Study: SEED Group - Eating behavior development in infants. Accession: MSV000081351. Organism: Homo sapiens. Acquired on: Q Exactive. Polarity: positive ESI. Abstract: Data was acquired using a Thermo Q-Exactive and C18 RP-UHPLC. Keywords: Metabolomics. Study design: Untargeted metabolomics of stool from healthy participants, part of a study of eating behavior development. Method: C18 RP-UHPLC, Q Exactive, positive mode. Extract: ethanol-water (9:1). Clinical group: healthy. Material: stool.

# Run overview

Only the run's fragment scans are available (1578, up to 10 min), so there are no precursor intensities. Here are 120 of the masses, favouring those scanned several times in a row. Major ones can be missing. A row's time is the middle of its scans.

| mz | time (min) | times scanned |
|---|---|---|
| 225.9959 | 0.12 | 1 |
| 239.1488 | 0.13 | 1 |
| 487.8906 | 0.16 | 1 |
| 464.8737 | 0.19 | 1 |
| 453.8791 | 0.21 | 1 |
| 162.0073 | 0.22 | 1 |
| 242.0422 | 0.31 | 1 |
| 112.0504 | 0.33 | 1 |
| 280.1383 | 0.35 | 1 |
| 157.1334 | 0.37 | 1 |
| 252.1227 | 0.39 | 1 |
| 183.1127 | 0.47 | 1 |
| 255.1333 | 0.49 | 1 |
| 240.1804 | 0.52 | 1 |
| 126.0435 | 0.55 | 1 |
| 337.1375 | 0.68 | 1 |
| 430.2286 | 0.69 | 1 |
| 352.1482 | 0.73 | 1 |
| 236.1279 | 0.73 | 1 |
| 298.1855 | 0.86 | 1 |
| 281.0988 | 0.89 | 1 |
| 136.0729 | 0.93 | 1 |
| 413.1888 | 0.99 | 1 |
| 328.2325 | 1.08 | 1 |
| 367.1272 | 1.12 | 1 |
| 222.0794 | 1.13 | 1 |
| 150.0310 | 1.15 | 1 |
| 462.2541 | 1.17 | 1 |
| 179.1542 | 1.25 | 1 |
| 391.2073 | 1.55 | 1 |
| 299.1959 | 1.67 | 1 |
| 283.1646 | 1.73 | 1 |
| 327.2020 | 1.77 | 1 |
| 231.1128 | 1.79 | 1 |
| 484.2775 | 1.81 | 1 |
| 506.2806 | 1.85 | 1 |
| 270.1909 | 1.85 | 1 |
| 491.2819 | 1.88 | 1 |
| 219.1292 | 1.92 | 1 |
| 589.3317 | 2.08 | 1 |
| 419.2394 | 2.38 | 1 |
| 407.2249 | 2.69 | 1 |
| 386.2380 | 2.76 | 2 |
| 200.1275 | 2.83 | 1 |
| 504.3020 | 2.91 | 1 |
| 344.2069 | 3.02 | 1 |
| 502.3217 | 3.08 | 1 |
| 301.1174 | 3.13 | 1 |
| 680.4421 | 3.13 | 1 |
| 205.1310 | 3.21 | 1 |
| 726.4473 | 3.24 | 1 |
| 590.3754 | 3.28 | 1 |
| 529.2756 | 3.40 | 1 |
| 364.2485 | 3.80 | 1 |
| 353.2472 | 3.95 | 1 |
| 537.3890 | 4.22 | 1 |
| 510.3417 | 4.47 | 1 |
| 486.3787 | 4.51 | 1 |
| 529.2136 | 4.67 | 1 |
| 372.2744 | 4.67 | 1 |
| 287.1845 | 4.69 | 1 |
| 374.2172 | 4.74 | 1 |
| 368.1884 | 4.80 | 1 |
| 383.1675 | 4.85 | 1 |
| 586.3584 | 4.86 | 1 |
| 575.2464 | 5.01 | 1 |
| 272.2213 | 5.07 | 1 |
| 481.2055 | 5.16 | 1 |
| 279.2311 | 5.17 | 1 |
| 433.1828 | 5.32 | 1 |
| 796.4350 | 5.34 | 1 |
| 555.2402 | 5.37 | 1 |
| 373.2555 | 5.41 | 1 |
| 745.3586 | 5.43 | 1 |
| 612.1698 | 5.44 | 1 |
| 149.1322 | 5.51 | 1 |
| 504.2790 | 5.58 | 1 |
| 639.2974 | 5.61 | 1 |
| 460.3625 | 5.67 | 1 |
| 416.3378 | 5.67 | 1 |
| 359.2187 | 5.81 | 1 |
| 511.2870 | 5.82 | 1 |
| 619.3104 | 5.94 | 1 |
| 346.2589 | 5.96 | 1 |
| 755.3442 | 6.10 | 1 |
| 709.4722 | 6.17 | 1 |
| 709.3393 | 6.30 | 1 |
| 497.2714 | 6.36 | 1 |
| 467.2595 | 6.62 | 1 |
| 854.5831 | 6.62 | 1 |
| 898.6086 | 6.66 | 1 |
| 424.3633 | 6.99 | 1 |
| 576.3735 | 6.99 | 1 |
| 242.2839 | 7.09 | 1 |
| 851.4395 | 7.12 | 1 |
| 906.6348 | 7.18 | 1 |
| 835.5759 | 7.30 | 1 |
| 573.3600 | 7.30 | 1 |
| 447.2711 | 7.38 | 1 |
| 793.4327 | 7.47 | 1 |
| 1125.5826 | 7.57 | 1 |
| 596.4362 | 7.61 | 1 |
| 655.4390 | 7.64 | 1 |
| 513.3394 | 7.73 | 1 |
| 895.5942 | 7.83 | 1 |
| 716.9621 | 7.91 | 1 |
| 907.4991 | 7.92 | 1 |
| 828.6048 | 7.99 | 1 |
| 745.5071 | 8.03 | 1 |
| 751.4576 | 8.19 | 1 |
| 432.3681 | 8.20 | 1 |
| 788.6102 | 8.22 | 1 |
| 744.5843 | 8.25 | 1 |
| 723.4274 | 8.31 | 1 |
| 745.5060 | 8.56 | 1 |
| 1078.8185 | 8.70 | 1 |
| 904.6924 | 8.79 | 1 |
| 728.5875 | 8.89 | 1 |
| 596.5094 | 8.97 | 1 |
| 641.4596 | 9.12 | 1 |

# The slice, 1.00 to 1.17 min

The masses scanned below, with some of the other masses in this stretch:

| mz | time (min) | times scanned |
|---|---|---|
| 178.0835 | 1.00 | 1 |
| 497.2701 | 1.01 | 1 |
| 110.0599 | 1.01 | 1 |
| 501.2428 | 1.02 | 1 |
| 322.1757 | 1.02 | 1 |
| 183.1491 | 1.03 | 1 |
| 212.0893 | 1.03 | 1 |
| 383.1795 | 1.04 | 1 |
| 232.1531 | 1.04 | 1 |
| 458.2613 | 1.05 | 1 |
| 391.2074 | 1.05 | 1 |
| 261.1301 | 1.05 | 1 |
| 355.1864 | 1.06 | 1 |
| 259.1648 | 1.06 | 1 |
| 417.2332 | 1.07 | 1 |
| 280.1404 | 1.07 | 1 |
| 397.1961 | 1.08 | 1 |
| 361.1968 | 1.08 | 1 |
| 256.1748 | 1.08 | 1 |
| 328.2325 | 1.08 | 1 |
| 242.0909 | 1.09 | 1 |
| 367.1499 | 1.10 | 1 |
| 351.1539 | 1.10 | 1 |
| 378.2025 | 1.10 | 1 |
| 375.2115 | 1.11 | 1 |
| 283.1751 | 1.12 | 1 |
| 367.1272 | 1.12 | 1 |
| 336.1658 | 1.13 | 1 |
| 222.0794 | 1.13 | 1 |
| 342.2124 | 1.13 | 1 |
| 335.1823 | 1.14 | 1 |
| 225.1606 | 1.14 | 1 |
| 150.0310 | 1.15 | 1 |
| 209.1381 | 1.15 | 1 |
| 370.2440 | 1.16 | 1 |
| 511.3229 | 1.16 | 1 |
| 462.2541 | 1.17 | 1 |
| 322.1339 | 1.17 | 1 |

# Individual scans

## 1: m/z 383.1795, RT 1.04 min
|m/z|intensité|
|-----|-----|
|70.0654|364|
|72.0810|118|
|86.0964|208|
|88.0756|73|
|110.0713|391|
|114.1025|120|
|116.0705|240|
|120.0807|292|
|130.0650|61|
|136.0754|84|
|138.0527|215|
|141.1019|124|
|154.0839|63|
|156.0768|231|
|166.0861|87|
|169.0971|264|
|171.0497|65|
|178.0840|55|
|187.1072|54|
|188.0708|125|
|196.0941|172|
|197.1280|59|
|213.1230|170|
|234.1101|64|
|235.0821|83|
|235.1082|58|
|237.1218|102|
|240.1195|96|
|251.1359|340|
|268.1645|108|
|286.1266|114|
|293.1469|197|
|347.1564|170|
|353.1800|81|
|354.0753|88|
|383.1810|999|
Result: Mass differences fit C6H10O4 to 237.1218. Low-mass fragments fit 169.0971 C8H13N2O2+, 156.0768 C6H10N3O2+, 130.0650 C9H8N+, 120.0807 C8H10N+, 116.0705 C5H10NO2+, 114.1025 C5H12N3+, 110.0713 C5H8N3+, 88.0756 C4H10NO+, 86.0964 C5H12N+, 72.0810 C4H10N+, 70.0654 C4H8N+. Commonly read as 130.0650 (indole methylene), 120.0807 (phenylalanine immonium), 110.0713 (histidine immonium), though other structures fit.

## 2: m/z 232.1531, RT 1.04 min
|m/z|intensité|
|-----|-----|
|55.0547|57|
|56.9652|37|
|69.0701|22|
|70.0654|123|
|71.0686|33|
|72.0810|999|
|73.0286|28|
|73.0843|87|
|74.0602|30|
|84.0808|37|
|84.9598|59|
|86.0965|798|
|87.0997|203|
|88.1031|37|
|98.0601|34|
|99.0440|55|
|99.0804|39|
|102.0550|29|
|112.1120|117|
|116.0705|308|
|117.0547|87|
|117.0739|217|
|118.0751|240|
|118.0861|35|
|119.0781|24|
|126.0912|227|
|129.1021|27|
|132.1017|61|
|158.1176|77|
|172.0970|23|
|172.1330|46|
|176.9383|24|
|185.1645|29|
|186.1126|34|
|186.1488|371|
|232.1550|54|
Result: Ion formula probably C11H22NO4+. Class: Carboxylic acids and derivatives.
Peak assignments: 55.0547 = C4H7+; 70.0654 = C4H8N+; 72.0810 = C4H10N+; 86.0965 = C5H12N+; 99.0440 = C5H7O2+; 112.1120 = C7H14N+; 116.0705 = C5H10NO2+; 117.0547 = C5H9O3+; 126.0912 = C7H12NO+; 132.1017 = C6H14NO2+; 158.1176 = C8H16NO2+ (C3H6O2 lost); 172.1330 = C9H18NO2+ (C2H4O2 lost); 186.1488 = C10H20NO2+ (CH2O2 lost); 232.1550 = precursor

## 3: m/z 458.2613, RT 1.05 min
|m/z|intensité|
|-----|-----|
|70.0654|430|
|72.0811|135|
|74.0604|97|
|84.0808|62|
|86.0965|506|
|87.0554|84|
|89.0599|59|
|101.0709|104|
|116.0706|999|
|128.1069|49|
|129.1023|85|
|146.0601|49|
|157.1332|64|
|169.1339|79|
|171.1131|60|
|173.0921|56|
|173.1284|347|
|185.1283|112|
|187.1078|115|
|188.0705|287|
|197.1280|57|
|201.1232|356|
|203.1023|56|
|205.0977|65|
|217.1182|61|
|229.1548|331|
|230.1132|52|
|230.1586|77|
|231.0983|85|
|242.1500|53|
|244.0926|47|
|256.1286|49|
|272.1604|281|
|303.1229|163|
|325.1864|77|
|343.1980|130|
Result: C20H36N5O7+; most likely C20H35N5O7 as [M+H]+. No structure assigned. Class: Polypeptides.
Peak assignments: 70.0654 = C4H8N+; 72.0811 = C4H10N+; 74.0604 = C3H8NO+; 84.0808 = C5H10N+; 86.0965 = C5H12N+; 87.0554 = C3H7N2O+; 89.0599 = C4H9O2+; 101.0709 = C4H9N2O+; 116.0706 = C5H10NO2+; 128.1069 = C7H14NO+; 129.1023 = C6H13N2O+; 146.0601 = C9H8NO+; 157.1332 = C8H17N2O+; 169.1339 = C9H17N2O+; 171.1131 = C8H15N2O2+; 173.0921 = C7H13N2O3+; 173.1284 = C8H17N2O2+; 185.1283 = C9H17N2O2+; 187.1078 = C8H15N2O3+; 188.0705 = C11H10NO2+; 197.1280 = C10H17N2O2+; 201.1232 = C9H17N2O3+; 203.1023 = C8H15N2O4+; 205.0977 = C11H13N2O2+; 217.1182 = C9H17N2O4+; 229.1548 = C11H21N2O3+; 230.1132 = C9H16N3O4+; 231.0983 = C9H15N2O5+; 242.1500 = C11H20N3O3+; 244.0926 = C9H14N3O5+; 256.1286 = C11H18N3O4+; 272.1604 = C12H22N3O4+; 303.1229 = C17H19O5+; 325.1864 = C15H25N4O4+; 343.1980 = C15H27N4O5+

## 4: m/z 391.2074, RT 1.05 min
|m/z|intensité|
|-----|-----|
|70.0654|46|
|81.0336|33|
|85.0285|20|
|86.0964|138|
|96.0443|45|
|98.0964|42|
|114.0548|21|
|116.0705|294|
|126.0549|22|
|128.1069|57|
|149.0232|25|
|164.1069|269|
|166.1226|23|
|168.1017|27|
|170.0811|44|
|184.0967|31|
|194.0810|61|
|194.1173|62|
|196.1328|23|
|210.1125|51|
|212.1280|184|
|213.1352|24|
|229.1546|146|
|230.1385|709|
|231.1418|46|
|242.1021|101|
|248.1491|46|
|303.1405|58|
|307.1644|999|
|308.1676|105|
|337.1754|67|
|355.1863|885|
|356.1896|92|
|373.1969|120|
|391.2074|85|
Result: C17H31N2O8+; most likely C17H30N2O8 as [M+H]+. No structure assigned.
Ranked candidates for C17H30N2O8 [M+H]+: CC(C)CC(NCC(=O)C(O)C(O)C(O)CO)C(=O)N1CCCC1C(=O)O (in silico): 0.15; none of these: 0.85
Peak assignments: 70.0654 = C4H8N+; 86.0964 = C5H12N+; 96.0443 = C5H6NO+; 98.0964 = C6H12N+; 116.0705 = C5H10NO2+; 128.1069 = C7H14NO+; 164.1069 = C10H14NO+; 170.0811 = C8H12NO3+; 194.0810 = C10H12NO3+; 194.1173 = C11H16NO2+; 210.1125 = C11H16NO3+; 212.1280 = C11H18NO3+; 229.1546 = C11H21N2O3+; 230.1385 = C11H20NO4+; 242.1021 = C11H16NO5+; 248.1491 = C11H22NO5+; 307.1644 = C16H23N2O4+; 337.1754 = C17H25N2O5+ (3 H2O lost); 355.1863 = C17H27N2O6+ (2 H2O lost); 373.1969 = C17H29N2O7+ (H2O lost); 391.2074 = precursor

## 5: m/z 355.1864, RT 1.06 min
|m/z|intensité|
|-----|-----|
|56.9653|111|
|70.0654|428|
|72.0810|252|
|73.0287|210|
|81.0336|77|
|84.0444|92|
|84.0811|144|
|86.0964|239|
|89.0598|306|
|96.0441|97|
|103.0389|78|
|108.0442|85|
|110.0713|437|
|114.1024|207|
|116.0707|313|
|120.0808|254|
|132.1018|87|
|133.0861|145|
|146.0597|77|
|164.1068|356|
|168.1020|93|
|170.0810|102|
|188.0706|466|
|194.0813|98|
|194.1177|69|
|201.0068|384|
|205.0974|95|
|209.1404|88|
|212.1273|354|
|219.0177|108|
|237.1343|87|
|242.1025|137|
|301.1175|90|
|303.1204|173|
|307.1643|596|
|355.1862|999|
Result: Appears at about the same time as scan 4, and the two masses fit one molecule, C17H30N2O8, as [M+H]+ there and [M+H-2H2O]+ here. So this ion is probably C17H27N2O6+.
Ranked candidates for C17H26N2O6 [M+H]+: CC(CC(C)C(=O)N1CCCC1C(=O)O)C(=O)N1CCCC1C(=O)O: 0.17; CC(C)CC1C(=O)N2CCCC2C2(O)OC(C(=O)O)(C(C)C)C(=O)N12: 0.05; none of these: 0.78
Peak assignments: 70.0654 = C4H8N+; 72.0810 = C4H10N+; 73.0287 = C3H5O2+; 81.0336 = C5H5O+; 84.0444 = C4H6NO+; 84.0811 = C5H10N+; 86.0964 = C5H12N+; 89.0598 = C4H9O2+; 96.0441 = C5H6NO+; 103.0389 = C4H7O3+; 108.0442 = C6H6NO+; 116.0707 = C5H10NO2+; 120.0808 = C8H10N+; 132.1018 = C6H14NO2+; 146.0597 = C9H8NO+; 164.1068 = C10H14NO+; 168.1020 = C9H14NO2+; 170.0810 = C8H12NO3+; 188.0706 = C11H10NO2+; 194.0813 = C10H12NO3+; 194.1177 = C11H16NO2+; 205.0974 = C11H13N2O2+; 209.1404 = C12H19NO2+•; 212.1273 = C11H18NO3+; 237.1343 = C10H21O6+; 242.1025 = C11H16NO5+; 307.1643 = C16H23N2O4+ (CH4O2 lost); 355.1862 = precursor

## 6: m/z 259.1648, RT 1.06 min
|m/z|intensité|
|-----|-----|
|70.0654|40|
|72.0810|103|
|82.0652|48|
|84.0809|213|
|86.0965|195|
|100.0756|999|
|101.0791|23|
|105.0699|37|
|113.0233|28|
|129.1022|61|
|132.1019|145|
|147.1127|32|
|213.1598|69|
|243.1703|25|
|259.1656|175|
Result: Level 3: related to the [M+H]+ ion of Thr-Ile, CCC(C)C(NC(=O)C(N)C(C)O)C(=O)O, with +C2H2 (+26.0157 Da). 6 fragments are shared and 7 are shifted. That gives C12H22N2O4 ([M+H]+). Probably C2H2 more (two carbons and a double bond); the site is not known. The link is tentative.
Peak assignments: 70.0654 = C4H8N+; 72.0810 = C4H10N+; 82.0652 = C5H8N+; 84.0809 = C5H10N+; 86.0965 = C5H12N+; 100.0756 = C5H10NO+; 129.1022 = C6H13N2O+; 132.1019 = C6H14NO2+; 213.1598 = C11H21N2O2+ (CH2O2 lost); 259.1656 = precursor

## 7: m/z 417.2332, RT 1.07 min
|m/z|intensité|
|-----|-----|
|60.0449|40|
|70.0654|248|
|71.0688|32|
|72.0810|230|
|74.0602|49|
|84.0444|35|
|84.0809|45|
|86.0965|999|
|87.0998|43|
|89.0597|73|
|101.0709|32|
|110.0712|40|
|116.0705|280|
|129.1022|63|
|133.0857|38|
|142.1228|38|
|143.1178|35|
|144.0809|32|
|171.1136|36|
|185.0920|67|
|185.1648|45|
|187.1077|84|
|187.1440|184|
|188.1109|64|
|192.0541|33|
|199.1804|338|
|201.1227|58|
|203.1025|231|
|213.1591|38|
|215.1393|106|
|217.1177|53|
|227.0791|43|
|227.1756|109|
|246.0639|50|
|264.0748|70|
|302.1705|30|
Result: C18H33N4O7+; most likely C18H32N4O7 as [M+H]+. No structure assigned. Class: Polypeptides.
Peak assignments: 60.0449 = C2H6NO+; 70.0654 = C4H8N+; 72.0810 = C4H10N+; 74.0602 = C3H8NO+; 84.0809 = C5H10N+; 86.0965 = C5H12N+; 89.0597 = C4H9O2+; 110.0712 = C5H8N3+; 116.0705 = C5H10NO2+; 129.1022 = C6H13N2O+; 185.0920 = C8H13N2O3+; 185.1648 = C10H21N2O+; 187.1077 = C8H15N2O3+; 187.1440 = C9H19N2O2+; 199.1804 = C11H23N2O+; 201.1227 = C9H17N2O3+; 203.1025 = C8H15N2O4+; 215.1393 = C10H19N2O3+; 217.1177 = C9H17N2O4+; 227.1756 = C12H23N2O2+

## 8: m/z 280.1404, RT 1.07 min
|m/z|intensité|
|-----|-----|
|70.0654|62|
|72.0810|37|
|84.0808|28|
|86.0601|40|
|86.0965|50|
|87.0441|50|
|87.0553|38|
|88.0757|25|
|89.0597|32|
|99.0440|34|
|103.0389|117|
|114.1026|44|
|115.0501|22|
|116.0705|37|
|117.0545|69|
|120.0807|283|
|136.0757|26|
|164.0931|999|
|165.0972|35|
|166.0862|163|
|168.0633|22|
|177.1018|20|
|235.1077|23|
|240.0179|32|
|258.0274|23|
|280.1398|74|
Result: Ion formula probably C12H18N5O3+.
Ranked candidates for C12H17N5O3 [M+H]+: CN(C)c1ncnc2c1ncn2C1CC(O)C(CO)O1: 0.07; N6-Ethyl-deoxyadenosine, CCNc1ncnc2c1ncn2C1CC(O)C(CO)O1: 0.04; none of these: 0.89
Peak assignments: 70.0654 = C4H8N+; 86.0601 = C4H8NO+; 86.0965 = C5H12N+; 87.0441 = C4H7O2+; 103.0389 = C4H7O3+; 114.1026 = C5H12N3+; 117.0545 = C5H9O3+; 120.0807 = C8H10N+; 164.0931 = C7H10N5+; 166.0862 = C9H12NO2+; 280.1398 = precursor

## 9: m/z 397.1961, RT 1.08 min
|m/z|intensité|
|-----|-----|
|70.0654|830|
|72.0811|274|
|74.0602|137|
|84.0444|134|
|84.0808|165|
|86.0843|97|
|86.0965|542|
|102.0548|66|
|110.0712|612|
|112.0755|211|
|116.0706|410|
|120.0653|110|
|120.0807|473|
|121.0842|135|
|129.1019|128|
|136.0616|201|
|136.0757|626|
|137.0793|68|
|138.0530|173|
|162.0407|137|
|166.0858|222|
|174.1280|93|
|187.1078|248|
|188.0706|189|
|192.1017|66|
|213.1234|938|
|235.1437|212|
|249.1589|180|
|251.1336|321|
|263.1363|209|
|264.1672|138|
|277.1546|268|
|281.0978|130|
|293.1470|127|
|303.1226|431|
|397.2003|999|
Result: Mass differences fit C6H10O5 to 235.1437. Formula candidates: C19H29N2O7+ 0.69. Top candidate: [M+H]+ of C19H28N2O7. If C19H29N2O7+: assigned product ions: 303.1226 C17H19O5+, 277.1546 C15H21N2O3+, 249.1589 C14H21N2O2+, 235.1437 C13H19N2O2+, 213.1234 C10H17N2O3+, 192.1017 C11H14NO2+, 188.0706 C11H10NO2+, 187.1078 C8H15N2O3+, 174.1280 C12H16N+, 166.0858 C9H12NO2+, 136.0757 C8H10NO+, 129.1019 C6H13N2O+, 120.0807 C8H10N+, 120.0653 C4H10NO3+, 116.0706 C5H10NO2+, 112.0755 C6H10NO+, 102.0548 C4H8NO2+, 86.0965 C5H12N+, 84.0808 C5H10N+, 84.0444 C4H6NO+, 74.0602 C3H8NO+, 72.0811 C4H10N+, 70.0654 C4H8N+.

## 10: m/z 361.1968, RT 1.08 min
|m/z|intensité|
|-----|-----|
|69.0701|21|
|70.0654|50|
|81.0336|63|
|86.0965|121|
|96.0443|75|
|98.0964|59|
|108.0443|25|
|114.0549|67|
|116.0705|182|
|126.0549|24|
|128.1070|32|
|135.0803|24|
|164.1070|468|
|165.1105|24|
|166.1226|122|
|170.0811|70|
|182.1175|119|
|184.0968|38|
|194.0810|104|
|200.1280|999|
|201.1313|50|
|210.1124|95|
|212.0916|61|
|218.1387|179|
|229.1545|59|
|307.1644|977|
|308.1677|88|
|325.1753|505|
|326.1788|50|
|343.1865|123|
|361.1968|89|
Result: C16H29N2O7+; most likely C16H28N2O7 as [M+H]+. No structure assigned. Class: Carboxylic acids and derivatives.
Peak assignments: 70.0654 = C4H8N+; 81.0336 = C5H5O+; 86.0965 = C5H12N+; 96.0443 = C5H6NO+; 98.0964 = C6H12N+; 114.0549 = C5H8NO2+; 116.0705 = C5H10NO2+; 164.1070 = C10H14NO+; 166.1226 = C10H16NO+; 170.0811 = C8H12NO3+; 182.1175 = C10H16NO2+; 194.0810 = C10H12NO3+; 200.1280 = C10H18NO3+; 210.1124 = C11H16NO3+; 212.0916 = C10H14NO4+; 218.1387 = C10H20NO4+; 229.1545 = C11H21N2O3+; 307.1644 = C16H23N2O4+ (3 H2O lost); 325.1753 = C16H25N2O5+ (2 H2O lost); 343.1865 = C16H27N2O6+ (H2O lost); 361.1968 = precursor

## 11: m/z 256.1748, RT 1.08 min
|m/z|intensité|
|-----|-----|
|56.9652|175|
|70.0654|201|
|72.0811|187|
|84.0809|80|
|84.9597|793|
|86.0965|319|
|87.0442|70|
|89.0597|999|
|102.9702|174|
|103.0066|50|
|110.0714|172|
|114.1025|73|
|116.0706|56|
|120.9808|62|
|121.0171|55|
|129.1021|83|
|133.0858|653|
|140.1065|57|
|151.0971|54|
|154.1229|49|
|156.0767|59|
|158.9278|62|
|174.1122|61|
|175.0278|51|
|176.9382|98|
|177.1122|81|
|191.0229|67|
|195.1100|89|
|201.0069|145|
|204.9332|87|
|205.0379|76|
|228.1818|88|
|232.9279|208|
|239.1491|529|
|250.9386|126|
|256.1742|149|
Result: Composition C10H26NO6+; not identified further. Class: Organooxygen compounds.
Peak assignments: 87.0442 = C4H7O2+; 89.0597 = C4H9O2+; 151.0971 = C6H15O4+; 154.1229 = C9H16NO+; 174.1122 = C8H16NO3+; 177.1122 = C8H17O4+; 239.1491 = C10H23O6+ (NH3 lost); 256.1742 = precursor

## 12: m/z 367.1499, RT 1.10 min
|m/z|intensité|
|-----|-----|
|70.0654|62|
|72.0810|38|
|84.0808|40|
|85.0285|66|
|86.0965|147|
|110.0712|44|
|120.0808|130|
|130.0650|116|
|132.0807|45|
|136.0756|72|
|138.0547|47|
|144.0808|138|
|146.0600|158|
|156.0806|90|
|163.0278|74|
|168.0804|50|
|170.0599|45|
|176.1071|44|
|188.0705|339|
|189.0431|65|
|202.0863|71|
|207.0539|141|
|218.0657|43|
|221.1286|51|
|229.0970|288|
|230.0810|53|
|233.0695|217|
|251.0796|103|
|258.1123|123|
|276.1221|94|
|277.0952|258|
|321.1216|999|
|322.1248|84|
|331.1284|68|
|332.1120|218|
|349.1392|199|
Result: [M+H]+ of C17H22N2O7; probably 1-beta-D-Glucopyranosyl-L-tryptophan, NC(Cc1cn(C2OC(CO)C(O)C(O)C2O)c2ccccc12)C(=O)O or a near isomer.
Ranked candidates for C17H22N2O7 [M+H]+: 1-beta-D-Glucopyranosyl-L-tryptophan, NC(Cc1cn(C2OC(CO)C(O)C(O)C2O)c2ccccc12)C(=O)O: 0.33; Tryptophan 2-C-mannoside, NC(Cc1c(C2OC(CO)C(O)C(O)C2O)[nH]c2ccccc12)C(=O)O: 0.06; O=C(O)C1Cc2c([nH]c3ccccc23)C(C(O)C(O)C(O)C(O)CO)N1: 0.04; none of these: 0.57
Peak assignments: 70.0654 = C4H8N+; 84.0808 = C5H10N+; 85.0285 = C4H5O2+; 86.0965 = C5H12N+; 120.0808 = C8H10N+; 130.0650 = C9H8N+; 132.0807 = C9H10N+; 136.0756 = C8H10NO+; 138.0547 = C7H8NO2+; 144.0808 = C10H10N+; 146.0600 = C9H8NO+; 156.0806 = C11H10N+; 168.0804 = C12H10N+; 170.0599 = C11H8NO+; 176.1071 = C11H14NO+; 188.0705 = C11H10NO2+; 202.0863 = C12H12NO2+; 218.0657 = C8H12NO6+; 221.1286 = C12H17N2O2+; 229.0970 = C13H13N2O2+; 230.0810 = C13H12NO3+; 251.0796 = C12H13NO5+•; 258.1123 = C15H16NO3+; 276.1221 = C15H18NO4+ (C2H5NO3 lost); 277.0952 = C14H15NO5+•; 321.1216 = C16H19NO6+•; 331.1284 = C17H19N2O5+ (2 H2O lost); 332.1120 = C17H18NO6+ (H2O + NH3 lost); 349.1392 = C17H21N2O6+ (H2O lost)

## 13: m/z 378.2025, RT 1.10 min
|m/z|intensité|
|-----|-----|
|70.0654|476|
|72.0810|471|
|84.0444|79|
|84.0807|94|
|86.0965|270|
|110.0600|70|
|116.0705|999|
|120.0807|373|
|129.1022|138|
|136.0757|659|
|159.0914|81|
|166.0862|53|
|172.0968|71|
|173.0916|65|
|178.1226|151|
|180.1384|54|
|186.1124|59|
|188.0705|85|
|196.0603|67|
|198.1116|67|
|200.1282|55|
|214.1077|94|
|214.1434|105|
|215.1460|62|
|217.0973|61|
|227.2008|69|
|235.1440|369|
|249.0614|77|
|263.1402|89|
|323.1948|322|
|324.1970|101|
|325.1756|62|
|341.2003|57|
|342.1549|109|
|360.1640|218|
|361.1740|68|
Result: C19H28N3O5+; most likely C19H27N3O5 as [M+H]+. No structure assigned. Class: Carboxylic acids and derivatives. This scan alone may not settle the call.
Ranked candidates for C19H27N3O5 [M+H]+: Val-Tyr-Pro, CC(C)C(N)C(=O)NC(Cc1ccc(O)cc1)C(=O)N1CCCC1C(=O)O: 0.25; Tyr-Val-Pro, CC(C)C(NC(=O)C(N)Cc1ccc(O)cc1)C(=O)N1CCCC1C(=O)O: 0.18; none of these: 0.57
Peak assignments: 70.0654 = C4H8N+; 72.0810 = C4H10N+; 84.0444 = C4H6NO+; 84.0807 = C5H10N+; 86.0965 = C5H12N+; 110.0600 = C6H8NO+; 116.0705 = C5H10NO2+; 120.0807 = C8H10N+; 129.1022 = C6H13N2O+; 136.0757 = C8H10NO+; 159.0914 = C10H11N2+; 166.0862 = C9H12NO2+; 172.0968 = C8H14NO3+; 173.0916 = C7H13N2O3+; 178.1226 = C11H16NO+; 180.1384 = C11H18NO+; 186.1124 = C9H16NO3+; 188.0705 = C11H10NO2+; 196.0603 = C9H10NO4+; 198.1116 = C10H16NO3+; 200.1282 = C10H18NO3+; 214.1077 = C10H16NO4+; 214.1434 = C11H20NO3+; 217.0973 = C12H13N2O2+; 235.1440 = C13H19N2O2+; 263.1402 = C14H19N2O3+; 325.1756 = C16H25N2O5+ (C3H3N lost); 361.1740 = C19H25N2O5+ (NH3 lost)

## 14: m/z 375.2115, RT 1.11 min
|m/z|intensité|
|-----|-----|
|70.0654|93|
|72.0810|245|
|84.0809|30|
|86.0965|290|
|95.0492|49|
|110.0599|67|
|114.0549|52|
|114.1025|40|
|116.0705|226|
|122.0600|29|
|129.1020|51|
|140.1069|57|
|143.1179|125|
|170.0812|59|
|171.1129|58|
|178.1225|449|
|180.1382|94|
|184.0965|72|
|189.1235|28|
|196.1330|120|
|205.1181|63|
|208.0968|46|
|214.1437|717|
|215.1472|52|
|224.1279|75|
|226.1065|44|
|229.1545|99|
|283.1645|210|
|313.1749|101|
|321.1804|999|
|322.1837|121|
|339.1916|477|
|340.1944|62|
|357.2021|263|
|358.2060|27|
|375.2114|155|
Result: C17H31N2O7+; most likely C17H30N2O7 as [M+H]+. No structure assigned. Class: Carboxylic acids and derivatives.
Peak assignments: 70.0654 = C4H8N+; 72.0810 = C4H10N+; 86.0965 = C5H12N+; 95.0492 = C6H7O+; 110.0599 = C6H8NO+; 114.0549 = C5H8NO2+; 116.0705 = C5H10NO2+; 129.1020 = C6H13N2O+; 140.1069 = C8H14NO+; 143.1179 = C7H15N2O+; 170.0812 = C8H12NO3+; 171.1129 = C8H15N2O2+; 178.1225 = C11H16NO+; 180.1382 = C11H18NO+; 184.0965 = C9H14NO3+; 196.1330 = C11H18NO2+; 205.1181 = C8H17N2O4+; 214.1437 = C11H20NO3+; 224.1279 = C12H18NO3+; 226.1065 = C11H16NO4+; 229.1545 = C11H21N2O3+; 283.1645 = C14H23N2O4+ (C3H8O3 lost); 313.1749 = C15H25N2O5+ (C2H6O2 lost); 321.1804 = C17H25N2O4+ (3 H2O lost); 339.1916 = C17H27N2O5+ (2 H2O lost); 357.2021 = C17H29N2O6+ (H2O lost); 375.2114 = precursor

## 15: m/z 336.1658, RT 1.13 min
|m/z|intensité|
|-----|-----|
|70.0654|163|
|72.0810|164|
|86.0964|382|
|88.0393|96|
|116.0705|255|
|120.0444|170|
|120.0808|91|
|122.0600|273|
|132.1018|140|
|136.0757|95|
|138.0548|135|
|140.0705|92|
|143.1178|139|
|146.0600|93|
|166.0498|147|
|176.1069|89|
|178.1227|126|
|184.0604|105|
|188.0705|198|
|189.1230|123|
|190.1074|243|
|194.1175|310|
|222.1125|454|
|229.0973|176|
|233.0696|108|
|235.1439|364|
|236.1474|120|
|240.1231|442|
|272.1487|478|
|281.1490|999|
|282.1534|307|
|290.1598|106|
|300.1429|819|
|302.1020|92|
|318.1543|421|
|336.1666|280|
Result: C14H26NO8+; most likely C14H25NO8 as [M+H]+. No structure assigned.
Peak assignments: 70.0654 = C4H8N+; 72.0810 = C4H10N+; 86.0964 = C5H12N+; 88.0393 = C3H6NO2+; 116.0705 = C5H10NO2+; 120.0444 = C7H6NO+; 120.0808 = C8H10N+; 122.0600 = C7H8NO+; 132.1018 = C6H14NO2+; 136.0757 = C8H10NO+; 138.0548 = C7H8NO2+; 140.0705 = C7H10NO2+; 146.0600 = C9H8NO+; 166.0498 = C8H8NO3+; 176.1069 = C11H14NO+; 178.1227 = C11H16NO+; 184.0604 = C8H10NO4+; 188.0705 = C11H10NO2+; 190.1074 = C8H16NO4+; 194.1175 = C11H16NO2+; 222.1125 = C12H16NO3+; 240.1231 = C12H18NO4+; 272.1487 = C13H22NO5+ (CH2O2 + H2O lost); 290.1598 = C13H24NO6+ (CH2O2 lost); 300.1429 = C14H22NO6+ (2 H2O lost); 318.1543 = C14H24NO7+ (H2O lost); 336.1666 = precursor

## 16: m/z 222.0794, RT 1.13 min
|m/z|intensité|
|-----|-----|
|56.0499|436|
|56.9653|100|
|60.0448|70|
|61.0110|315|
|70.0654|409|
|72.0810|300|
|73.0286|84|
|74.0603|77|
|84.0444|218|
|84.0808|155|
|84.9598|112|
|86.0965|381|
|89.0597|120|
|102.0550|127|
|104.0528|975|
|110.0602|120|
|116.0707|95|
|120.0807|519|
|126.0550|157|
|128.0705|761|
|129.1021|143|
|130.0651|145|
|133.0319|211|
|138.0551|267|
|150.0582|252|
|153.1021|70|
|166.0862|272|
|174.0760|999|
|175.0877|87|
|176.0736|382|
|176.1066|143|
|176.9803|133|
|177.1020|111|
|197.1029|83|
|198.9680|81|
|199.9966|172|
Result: C8H16NO4S+; most likely C8H15NO4S as [M+H]+. No structure assigned.
Peak assignments: 56.0499 = C3H6N+; 60.0448 = C2H6NO+; 61.0110 = C2H5S+; 70.0654 = C4H8N+; 72.0810 = C4H10N+; 73.0286 = C3H5O2+; 74.0603 = C3H8NO+; 84.0444 = C4H6NO+; 84.0808 = C5H10N+; 86.0965 = C5H12N+; 89.0597 = C4H9O2+; 102.0550 = C4H8NO2+; 104.0528 = C4H10NS+; 110.0602 = C6H8NO+; 116.0707 = C5H10NO2+; 120.0807 = C8H10N+; 126.0550 = C6H8NO2+; 128.0705 = C6H10NO2+ (C2H6O2S lost); 133.0319 = C5H9O2S+ (C3H7NO2 lost); 138.0551 = C7H8NO2+; 150.0582 = C5H12NO2S+ (C3H4O2 lost); 174.0760 = C7H12NO4+ (CH4S lost); 176.0736 = C7H14NO2S+ (CH2O2 lost)

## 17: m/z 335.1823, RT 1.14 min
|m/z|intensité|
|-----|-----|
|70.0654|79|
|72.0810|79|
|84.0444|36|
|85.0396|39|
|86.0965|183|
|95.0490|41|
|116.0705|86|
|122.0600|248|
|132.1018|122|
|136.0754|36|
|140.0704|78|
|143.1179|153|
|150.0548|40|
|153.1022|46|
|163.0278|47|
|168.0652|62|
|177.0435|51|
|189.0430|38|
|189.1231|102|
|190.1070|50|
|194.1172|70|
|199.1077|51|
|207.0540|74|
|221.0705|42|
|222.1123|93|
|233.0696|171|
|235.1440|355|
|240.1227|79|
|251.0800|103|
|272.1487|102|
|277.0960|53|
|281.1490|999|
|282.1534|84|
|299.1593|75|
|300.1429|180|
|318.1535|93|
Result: Low-mass fragments fit 143.1179 C7H15N2O+, 140.0704 C7H10NO2+, 132.1018 C6H14NO2+, 122.0600 C7H8NO+, 116.0705 C5H10NO2+, 86.0965 C5H12N+, 72.0810 C4H10N+, 70.0654 C4H8N+. Commonly read as 86.0965 (leucine or isoleucine immonium), though other structures fit. Formula candidates: C14H27N2O7+ 0.44; C15H23N6O3+ 0.16.

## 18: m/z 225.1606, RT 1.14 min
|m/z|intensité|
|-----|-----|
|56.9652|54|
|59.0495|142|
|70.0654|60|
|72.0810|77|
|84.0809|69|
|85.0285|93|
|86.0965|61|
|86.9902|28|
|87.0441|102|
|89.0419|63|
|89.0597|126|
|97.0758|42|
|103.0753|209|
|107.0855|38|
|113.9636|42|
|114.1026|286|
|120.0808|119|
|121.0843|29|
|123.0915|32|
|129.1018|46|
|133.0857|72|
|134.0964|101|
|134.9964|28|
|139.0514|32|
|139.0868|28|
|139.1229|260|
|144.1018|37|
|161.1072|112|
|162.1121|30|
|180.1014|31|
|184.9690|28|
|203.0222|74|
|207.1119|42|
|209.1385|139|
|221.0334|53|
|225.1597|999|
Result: Mass differences fit C3H9NO2 to 134.0964. Low-mass fragments fit 144.1018 C7H14NO2+, 139.1229 C8H15N2+, 139.0868 C7H11N2O+, 134.0964 C9H12N+, 123.0915 C7H11N2+, 120.0808 C8H10N+, 107.0855 C8H11+, 103.0753 C5H11O2+, 97.0758 C5H9N2+, 89.0597 C4H9O2+, 87.0441 C4H7O2+, 86.0965 C5H12N+, 85.0285 C4H5O2+, 84.0809 C5H10N+, 72.0810 C4H10N+, 70.0654 C4H8N+, 59.0495 C3H7O+. Commonly read as 120.0808 (phenylalanine immonium), 89.0597 (polyethylene glycol unit), 86.0965 (leucine or isoleucine immonium), though other structures fit.

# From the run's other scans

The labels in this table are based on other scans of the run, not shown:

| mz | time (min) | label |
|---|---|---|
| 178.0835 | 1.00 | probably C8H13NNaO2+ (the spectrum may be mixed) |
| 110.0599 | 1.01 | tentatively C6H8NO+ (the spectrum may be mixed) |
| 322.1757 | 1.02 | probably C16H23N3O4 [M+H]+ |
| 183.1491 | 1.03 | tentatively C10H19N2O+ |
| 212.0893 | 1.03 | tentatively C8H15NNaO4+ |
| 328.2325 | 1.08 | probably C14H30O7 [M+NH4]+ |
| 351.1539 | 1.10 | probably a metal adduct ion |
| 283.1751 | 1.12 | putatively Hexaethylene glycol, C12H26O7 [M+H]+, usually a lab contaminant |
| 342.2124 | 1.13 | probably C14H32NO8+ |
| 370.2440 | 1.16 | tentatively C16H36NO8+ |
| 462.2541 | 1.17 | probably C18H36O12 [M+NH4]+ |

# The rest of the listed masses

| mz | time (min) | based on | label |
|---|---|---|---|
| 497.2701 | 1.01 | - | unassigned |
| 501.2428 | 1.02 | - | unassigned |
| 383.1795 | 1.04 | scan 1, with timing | probably [M+Na]+ of the molecule that gives 361.1968 (C16H28N2O7) |
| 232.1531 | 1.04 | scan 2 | tentatively C11H22NO4+ |
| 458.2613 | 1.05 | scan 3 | probably C20H35N5O7 [M+H]+ |
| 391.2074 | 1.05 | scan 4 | probably C17H30N2O8 [M+H]+ |
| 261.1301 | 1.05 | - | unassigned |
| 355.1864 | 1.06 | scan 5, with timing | probably [M+H-2H2O]+ of the molecule that gives 391.2074 (C17H30N2O8) |
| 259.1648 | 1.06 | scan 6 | probably C12H22N2O4 [M+H]+ |
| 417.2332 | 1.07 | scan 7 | probably C18H32N4O7 [M+H]+ |
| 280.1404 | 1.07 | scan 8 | tentatively C12H18N5O3+ |
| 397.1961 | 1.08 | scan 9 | unassigned |
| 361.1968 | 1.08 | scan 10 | probably C16H28N2O7 [M+H]+ |
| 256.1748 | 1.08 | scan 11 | C10H26NO6+ |
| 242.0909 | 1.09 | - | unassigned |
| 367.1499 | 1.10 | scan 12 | likely 1-beta-D-Glucopyranosyl-L-tryptophan or an isomer, C17H22N2O7 [M+H]+ |
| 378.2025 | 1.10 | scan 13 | probably C19H27N3O5 [M+H]+ |
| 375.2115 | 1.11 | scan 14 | probably C17H30N2O7 [M+H]+ |
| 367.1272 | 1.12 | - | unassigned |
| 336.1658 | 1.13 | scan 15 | probably C14H25NO8 [M+H]+ |
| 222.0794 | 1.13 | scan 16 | probably C8H15NO4S [M+H]+ |
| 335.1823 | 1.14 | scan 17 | unassigned |
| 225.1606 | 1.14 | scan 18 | unassigned |
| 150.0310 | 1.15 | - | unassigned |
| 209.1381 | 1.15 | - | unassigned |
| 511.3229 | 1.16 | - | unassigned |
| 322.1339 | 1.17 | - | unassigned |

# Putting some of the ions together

- At 1.05 min, 2 masses probably come from one molecule, C17H30N2O8: 391.2074 [M+H]+ and 355.1864 [M+H-2H2O]+.
- At 1.08 min, 2 masses probably come from one molecule, C16H28N2O7: 361.1968 [M+H]+ and 383.1795 [M+Na]+.